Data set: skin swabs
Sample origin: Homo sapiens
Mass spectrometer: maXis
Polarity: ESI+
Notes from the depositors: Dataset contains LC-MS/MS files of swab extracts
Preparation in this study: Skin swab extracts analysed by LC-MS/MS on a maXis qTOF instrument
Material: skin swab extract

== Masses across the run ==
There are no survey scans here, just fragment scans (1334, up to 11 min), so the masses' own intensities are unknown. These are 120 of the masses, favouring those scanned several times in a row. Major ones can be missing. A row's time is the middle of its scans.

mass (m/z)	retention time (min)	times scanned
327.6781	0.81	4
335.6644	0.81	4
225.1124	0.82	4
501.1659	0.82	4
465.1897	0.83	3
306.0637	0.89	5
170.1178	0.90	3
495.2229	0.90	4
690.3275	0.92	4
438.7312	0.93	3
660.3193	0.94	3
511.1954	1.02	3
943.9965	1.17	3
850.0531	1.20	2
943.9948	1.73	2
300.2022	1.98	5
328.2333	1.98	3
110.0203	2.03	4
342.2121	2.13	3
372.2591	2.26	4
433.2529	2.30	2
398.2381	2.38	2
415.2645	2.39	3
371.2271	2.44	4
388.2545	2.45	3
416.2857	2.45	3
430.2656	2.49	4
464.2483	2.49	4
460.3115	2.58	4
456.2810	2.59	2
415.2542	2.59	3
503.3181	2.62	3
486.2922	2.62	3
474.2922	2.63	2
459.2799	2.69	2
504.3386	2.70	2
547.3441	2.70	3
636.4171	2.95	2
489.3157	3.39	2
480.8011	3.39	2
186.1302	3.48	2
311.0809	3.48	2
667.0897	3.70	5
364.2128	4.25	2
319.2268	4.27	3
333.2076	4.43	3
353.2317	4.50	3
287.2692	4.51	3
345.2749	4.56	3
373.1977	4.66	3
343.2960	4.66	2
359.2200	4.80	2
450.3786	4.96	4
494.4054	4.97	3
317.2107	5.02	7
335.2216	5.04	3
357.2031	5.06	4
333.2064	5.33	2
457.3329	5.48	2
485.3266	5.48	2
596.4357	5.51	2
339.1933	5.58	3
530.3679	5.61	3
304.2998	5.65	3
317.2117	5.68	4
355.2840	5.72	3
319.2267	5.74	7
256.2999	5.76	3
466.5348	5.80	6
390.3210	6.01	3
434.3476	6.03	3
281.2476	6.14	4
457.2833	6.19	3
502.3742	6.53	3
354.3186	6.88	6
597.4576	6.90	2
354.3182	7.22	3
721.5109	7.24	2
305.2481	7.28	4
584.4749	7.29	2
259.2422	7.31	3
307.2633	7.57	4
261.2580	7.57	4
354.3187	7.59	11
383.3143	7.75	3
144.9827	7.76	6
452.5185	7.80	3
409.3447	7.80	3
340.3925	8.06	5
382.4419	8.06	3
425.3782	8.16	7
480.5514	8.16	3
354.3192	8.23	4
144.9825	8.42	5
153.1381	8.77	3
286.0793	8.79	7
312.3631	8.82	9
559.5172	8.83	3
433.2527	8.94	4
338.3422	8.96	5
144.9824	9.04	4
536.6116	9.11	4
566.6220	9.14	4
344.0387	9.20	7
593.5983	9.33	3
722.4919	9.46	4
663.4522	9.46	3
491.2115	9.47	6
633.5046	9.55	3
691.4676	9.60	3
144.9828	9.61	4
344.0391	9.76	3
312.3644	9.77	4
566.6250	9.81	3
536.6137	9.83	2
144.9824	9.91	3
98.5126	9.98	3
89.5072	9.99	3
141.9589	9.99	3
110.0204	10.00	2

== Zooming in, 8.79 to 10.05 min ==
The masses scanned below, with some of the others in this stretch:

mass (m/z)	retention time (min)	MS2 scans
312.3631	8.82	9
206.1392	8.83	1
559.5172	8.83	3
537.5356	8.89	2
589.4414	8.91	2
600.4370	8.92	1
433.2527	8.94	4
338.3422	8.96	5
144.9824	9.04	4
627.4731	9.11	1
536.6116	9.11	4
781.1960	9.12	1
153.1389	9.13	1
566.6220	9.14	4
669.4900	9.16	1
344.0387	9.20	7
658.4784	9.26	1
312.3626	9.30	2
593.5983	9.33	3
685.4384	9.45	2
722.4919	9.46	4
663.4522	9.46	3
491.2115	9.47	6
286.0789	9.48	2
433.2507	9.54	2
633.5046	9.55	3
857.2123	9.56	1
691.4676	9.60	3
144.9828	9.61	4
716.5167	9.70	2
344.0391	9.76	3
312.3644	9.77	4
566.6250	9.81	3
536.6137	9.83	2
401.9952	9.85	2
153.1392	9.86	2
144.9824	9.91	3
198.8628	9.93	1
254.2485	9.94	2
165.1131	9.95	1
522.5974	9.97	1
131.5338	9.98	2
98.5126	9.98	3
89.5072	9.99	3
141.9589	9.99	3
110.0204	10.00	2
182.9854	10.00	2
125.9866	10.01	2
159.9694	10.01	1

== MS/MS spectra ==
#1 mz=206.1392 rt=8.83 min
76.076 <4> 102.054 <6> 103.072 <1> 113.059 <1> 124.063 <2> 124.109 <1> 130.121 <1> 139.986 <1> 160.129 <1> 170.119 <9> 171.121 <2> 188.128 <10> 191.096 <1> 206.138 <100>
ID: [M+H]+ of C9H19NO4. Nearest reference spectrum Dexpanthenol, CC(C)(CO)C(O)C(=O)NCCCO; the fit is partial, so an isomer is as likely.
Peak assignments:
76.076 C3H10NO+
102.054 C4H8NO2+
113.059 C6H9O2+
170.119 C9H16NO2+ (loss of 2 H2O)
188.128 C9H18NO3+ (loss of H2O)
206.138 precursor

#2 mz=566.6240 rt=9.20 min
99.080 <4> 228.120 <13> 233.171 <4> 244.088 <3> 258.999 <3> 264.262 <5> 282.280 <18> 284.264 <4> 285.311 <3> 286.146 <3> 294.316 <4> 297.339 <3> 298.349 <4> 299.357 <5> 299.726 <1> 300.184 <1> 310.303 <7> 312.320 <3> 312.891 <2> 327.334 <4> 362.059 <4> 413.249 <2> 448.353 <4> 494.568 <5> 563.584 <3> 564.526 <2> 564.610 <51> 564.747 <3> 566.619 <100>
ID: Tentative formulas, best first: C38H80NO+ 0.46.

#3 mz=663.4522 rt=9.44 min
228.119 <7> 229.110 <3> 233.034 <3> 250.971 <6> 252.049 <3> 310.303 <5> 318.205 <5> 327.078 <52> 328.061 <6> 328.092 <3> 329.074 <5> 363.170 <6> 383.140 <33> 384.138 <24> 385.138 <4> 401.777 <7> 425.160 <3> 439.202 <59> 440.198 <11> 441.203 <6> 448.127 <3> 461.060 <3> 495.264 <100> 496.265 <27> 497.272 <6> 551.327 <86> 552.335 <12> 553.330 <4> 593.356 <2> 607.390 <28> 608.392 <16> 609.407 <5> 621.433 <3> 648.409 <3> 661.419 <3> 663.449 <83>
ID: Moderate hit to Tris(2,4-di-tert-butylphenyl)phosphate, CC(C)(C)c1ccc(OP(=O)(Oc2ccc(C(C)(C)C)cc2C(C)(C)C)Oc2ccc(C(C)(C)C)cc2C(C)(C)C)c(C(C)(C)C)c1; C42H63O4P as [M+H]+. The formula is firmer than the structure.
Peak assignments:
383.140 C22H24O4P+
439.202 C26H32O4P+
495.264 C30H40O4P+
551.327 C34H48O4P+
607.390 C38H56O4P+ (loss of C4H8)
663.449 precursor

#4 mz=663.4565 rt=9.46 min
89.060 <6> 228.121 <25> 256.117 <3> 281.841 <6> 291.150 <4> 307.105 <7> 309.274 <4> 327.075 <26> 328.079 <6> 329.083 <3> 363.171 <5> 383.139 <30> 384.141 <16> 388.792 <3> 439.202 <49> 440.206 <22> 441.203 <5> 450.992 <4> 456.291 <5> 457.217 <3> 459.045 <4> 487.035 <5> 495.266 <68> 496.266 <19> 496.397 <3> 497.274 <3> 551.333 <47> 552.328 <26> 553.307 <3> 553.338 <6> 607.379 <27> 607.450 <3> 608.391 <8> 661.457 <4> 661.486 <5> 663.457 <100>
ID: C42H63O4P, [M+H]+: Tris(2,4-di-tert-butylphenyl)phosphate or an isomer (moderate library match). CC(C)(C)c1ccc(OP(=O)(Oc2ccc(C(C)(C)C)cc2C(C)(C)C)Oc2ccc(C(C)(C)C)cc2C(C)(C)C)c(C(C)(C)C)c1.
Peak assignments:
327.075 C18H16O4P+
383.139 C22H24O4P+
439.202 C26H32O4P+
495.266 C30H40O4P+
551.333 C34H48O4P+
663.457 precursor

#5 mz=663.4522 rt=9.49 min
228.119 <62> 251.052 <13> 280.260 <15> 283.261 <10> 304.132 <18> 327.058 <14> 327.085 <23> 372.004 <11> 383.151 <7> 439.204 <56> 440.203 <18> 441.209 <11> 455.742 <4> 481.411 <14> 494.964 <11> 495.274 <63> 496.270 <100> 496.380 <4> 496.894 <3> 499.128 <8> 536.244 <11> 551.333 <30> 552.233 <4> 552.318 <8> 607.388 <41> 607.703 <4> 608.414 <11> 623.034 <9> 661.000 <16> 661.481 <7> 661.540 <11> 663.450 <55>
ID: C42H64O4P+; most likely C42H63O4P as [M+H]+. No structure assigned.

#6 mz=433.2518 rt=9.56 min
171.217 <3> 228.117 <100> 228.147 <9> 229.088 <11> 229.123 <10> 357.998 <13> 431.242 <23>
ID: Likely Dexpanthenol, CC(C)(CO)C(O)C(=O)NCCCO (C9H19NO4, [2M+Na]+). Another ion of the same compound would help confirm this. (p = 0.78).
Peak assignments:
229.123 C15H17O2+

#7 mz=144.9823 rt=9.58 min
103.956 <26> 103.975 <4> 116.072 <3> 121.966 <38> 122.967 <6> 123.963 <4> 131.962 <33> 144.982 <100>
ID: Ion formula probably C5H2N2NaS+. A better scan would help confirm this.

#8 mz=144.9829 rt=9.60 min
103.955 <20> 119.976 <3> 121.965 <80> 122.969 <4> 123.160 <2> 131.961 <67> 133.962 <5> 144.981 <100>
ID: Ion formula probably C5H2N2NaS+. A better scan would help confirm this. Much of the strong signal is not assigned to this ion.

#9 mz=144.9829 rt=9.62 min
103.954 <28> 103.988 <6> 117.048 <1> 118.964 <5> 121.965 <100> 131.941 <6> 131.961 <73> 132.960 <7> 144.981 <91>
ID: Ion formula probably C5H2N2NaS+. A better scan would help confirm this. Much of the strong signal is not assigned to this ion.

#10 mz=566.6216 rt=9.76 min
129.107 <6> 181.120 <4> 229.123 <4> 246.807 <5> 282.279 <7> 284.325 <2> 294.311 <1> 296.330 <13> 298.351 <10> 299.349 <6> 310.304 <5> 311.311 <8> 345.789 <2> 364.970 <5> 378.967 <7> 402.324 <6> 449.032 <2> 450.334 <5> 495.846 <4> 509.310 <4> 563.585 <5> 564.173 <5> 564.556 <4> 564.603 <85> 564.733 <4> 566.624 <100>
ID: Tentative formulas, best first: C38H80NO+ 0.09.

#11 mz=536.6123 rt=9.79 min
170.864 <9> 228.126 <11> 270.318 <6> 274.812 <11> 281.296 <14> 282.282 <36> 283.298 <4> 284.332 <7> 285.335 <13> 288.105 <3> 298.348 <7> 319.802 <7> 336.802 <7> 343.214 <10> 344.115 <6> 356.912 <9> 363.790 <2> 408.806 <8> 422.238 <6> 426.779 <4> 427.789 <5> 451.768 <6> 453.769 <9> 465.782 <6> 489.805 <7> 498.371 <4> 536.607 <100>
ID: Ion formula probably C37H78N+. A better scan would help confirm this.

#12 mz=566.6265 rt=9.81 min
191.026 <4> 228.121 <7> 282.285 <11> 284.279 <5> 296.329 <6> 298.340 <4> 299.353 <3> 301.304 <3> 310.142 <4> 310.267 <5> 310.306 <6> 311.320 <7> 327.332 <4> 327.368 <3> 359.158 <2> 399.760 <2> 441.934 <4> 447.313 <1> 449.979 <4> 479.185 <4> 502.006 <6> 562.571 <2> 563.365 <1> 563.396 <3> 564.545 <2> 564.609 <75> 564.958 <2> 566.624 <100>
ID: Tentative formulas, best first: C38H80NO+ 0.15.

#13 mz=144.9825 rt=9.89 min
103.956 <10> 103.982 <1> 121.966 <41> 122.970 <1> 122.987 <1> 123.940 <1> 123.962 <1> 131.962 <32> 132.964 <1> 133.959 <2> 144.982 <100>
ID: Likely inorganic or metal-containing ion. (p = 0.80)

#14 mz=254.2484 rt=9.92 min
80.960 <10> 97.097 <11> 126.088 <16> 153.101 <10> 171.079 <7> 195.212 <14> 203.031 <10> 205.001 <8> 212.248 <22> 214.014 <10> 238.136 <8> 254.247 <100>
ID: Ion formula probably C16H32NO+. A better scan would help confirm this.

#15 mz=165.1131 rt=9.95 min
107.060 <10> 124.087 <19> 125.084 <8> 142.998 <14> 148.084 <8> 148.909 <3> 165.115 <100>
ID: The ion is C8H13N4+. (p = 1.00).
Peak assignments:
107.060 C6H7N2+ (loss of C2H6N2)
124.087 C6H10N3+ (loss of C2H3N)
125.084 C5H9N4+ (loss of C3H4)
165.115 precursor

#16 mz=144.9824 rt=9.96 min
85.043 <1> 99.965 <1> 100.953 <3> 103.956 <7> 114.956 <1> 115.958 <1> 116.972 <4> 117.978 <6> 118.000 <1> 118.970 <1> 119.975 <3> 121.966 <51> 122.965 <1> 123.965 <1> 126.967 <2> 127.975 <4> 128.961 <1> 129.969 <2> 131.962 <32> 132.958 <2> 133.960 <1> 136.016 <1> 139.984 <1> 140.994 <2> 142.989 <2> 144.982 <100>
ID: Likely inorganic or metal-containing ion. (p = 0.80)

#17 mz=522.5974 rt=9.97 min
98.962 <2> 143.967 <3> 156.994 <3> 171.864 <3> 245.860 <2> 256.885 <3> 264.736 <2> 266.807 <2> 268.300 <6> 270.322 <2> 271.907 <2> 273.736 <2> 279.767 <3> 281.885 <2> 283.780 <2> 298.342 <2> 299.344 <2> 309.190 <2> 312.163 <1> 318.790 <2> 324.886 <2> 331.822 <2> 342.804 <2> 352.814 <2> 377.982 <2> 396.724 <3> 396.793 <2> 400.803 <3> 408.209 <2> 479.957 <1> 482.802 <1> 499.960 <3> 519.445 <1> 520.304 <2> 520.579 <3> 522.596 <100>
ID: Ion formula probably C36H76N+.

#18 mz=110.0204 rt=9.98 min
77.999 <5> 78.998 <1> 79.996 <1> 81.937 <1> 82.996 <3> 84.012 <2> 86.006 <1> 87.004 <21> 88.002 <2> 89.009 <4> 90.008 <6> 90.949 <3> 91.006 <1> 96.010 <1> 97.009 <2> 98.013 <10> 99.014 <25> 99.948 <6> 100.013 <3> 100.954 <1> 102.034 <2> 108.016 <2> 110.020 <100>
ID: Likely inorganic or metal-containing ion. A better scan would help confirm this. (p = 0.80)

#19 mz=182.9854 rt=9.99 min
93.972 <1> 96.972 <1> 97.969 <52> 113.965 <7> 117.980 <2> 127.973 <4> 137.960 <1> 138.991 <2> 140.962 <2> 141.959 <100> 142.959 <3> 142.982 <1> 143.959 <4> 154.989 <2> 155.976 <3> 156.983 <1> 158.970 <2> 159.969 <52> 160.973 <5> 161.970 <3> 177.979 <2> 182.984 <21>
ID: Likely inorganic or metal-containing ion. (p = 0.80)

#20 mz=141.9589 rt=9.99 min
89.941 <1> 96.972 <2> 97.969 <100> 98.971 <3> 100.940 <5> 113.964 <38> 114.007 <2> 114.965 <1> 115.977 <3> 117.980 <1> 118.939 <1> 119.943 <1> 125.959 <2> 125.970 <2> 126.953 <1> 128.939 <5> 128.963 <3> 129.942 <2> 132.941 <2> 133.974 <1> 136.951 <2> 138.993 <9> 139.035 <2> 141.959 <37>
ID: Likely inorganic or metal-containing ion. (p = 0.80)

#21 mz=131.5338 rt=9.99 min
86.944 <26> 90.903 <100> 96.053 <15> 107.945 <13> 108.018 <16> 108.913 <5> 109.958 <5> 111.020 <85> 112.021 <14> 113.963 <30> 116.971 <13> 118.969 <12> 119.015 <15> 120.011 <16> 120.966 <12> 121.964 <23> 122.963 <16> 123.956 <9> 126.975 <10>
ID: Likely inorganic or metal-containing ion. A better scan would help confirm this. (p = 0.66)

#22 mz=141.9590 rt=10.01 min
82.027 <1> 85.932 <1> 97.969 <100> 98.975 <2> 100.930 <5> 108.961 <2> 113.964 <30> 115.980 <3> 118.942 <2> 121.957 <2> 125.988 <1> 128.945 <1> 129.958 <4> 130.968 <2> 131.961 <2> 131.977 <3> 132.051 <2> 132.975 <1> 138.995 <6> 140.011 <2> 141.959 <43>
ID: Likely inorganic or metal-containing ion. (p = 0.80)

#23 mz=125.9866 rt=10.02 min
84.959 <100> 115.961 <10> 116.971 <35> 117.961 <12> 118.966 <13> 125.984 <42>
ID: Likely inorganic or metal-containing ion. (p = 0.80)

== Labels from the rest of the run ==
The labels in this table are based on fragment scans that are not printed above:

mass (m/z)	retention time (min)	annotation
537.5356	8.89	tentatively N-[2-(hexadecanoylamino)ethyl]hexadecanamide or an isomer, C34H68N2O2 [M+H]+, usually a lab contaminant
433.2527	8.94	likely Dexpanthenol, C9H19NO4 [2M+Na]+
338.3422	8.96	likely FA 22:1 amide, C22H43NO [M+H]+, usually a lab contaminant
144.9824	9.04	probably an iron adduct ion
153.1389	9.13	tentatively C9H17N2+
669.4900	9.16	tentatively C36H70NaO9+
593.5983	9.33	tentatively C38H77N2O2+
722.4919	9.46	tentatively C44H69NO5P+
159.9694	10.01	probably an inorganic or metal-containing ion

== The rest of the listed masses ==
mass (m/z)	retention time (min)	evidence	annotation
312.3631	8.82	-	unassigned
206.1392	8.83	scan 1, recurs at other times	tentatively Dexpanthenol or an isomer, C9H19NO4 [M+H]+ (perhaps background, or a peak's tail)
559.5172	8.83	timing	probably [M+Na]+ of the molecule that gives 537.5356 (tentatively N-[2-(hexadecanoylamino)ethyl]hexadecanamide or an isomer), usually a lab contaminant
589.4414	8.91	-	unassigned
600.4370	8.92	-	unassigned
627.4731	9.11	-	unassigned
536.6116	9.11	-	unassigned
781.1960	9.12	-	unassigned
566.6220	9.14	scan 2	unassigned
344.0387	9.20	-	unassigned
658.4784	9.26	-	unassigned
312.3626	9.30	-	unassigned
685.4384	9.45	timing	probably [M+Na]+ of the molecule that gives 663.4522 (tentatively Tris(2,4-di-tert-butylphenyl)phosphate or an isomer), usually a lab contaminant
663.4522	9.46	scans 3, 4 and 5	tentatively Tris(2,4-di-tert-butylphenyl)phosphate or an isomer, C42H63O4P [M+H]+, usually a lab contaminant
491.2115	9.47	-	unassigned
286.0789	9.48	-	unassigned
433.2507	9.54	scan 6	likely Dexpanthenol, C9H19NO4 [2M+Na]+
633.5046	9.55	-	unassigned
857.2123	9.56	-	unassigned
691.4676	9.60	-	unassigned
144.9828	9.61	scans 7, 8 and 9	tentatively C5H2N2NaS+
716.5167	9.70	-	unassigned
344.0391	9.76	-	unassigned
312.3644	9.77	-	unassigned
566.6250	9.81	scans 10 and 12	unassigned
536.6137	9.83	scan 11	tentatively C37H78N+
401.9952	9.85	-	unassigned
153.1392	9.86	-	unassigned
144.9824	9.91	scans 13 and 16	probably an inorganic or metal-containing ion
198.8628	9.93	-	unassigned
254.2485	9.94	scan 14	tentatively C16H32NO+
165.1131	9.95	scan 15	C8H13N4+
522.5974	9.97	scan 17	tentatively C36H76N+
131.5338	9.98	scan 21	probably an inorganic or metal-containing ion
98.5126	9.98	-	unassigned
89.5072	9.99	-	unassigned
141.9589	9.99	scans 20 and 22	probably an inorganic or metal-containing ion
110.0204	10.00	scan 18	probably an inorganic or metal-containing ion
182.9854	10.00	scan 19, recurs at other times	probably an inorganic or metal-containing ion (perhaps background, or a peak's tail)
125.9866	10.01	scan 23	probably an inorganic or metal-containing ion

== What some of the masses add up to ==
- At 8.89 min, 2 masses probably come from one molecule, tentatively N-[2-(hexadecanoylamino)ethyl]hexadecanamide or an isomer (C34H68N2O2), usually a lab contaminant: 537.5356 [M+H]+ and 559.5172 [M+Na]+.
- At 9.46 min, 2 masses probably come from one molecule, tentatively Tris(2,4-di-tert-butylphenyl)phosphate or an isomer (C42H63O4P), usually a lab contaminant: 663.4522 [M+H]+ and 685.4384 [M+Na]+.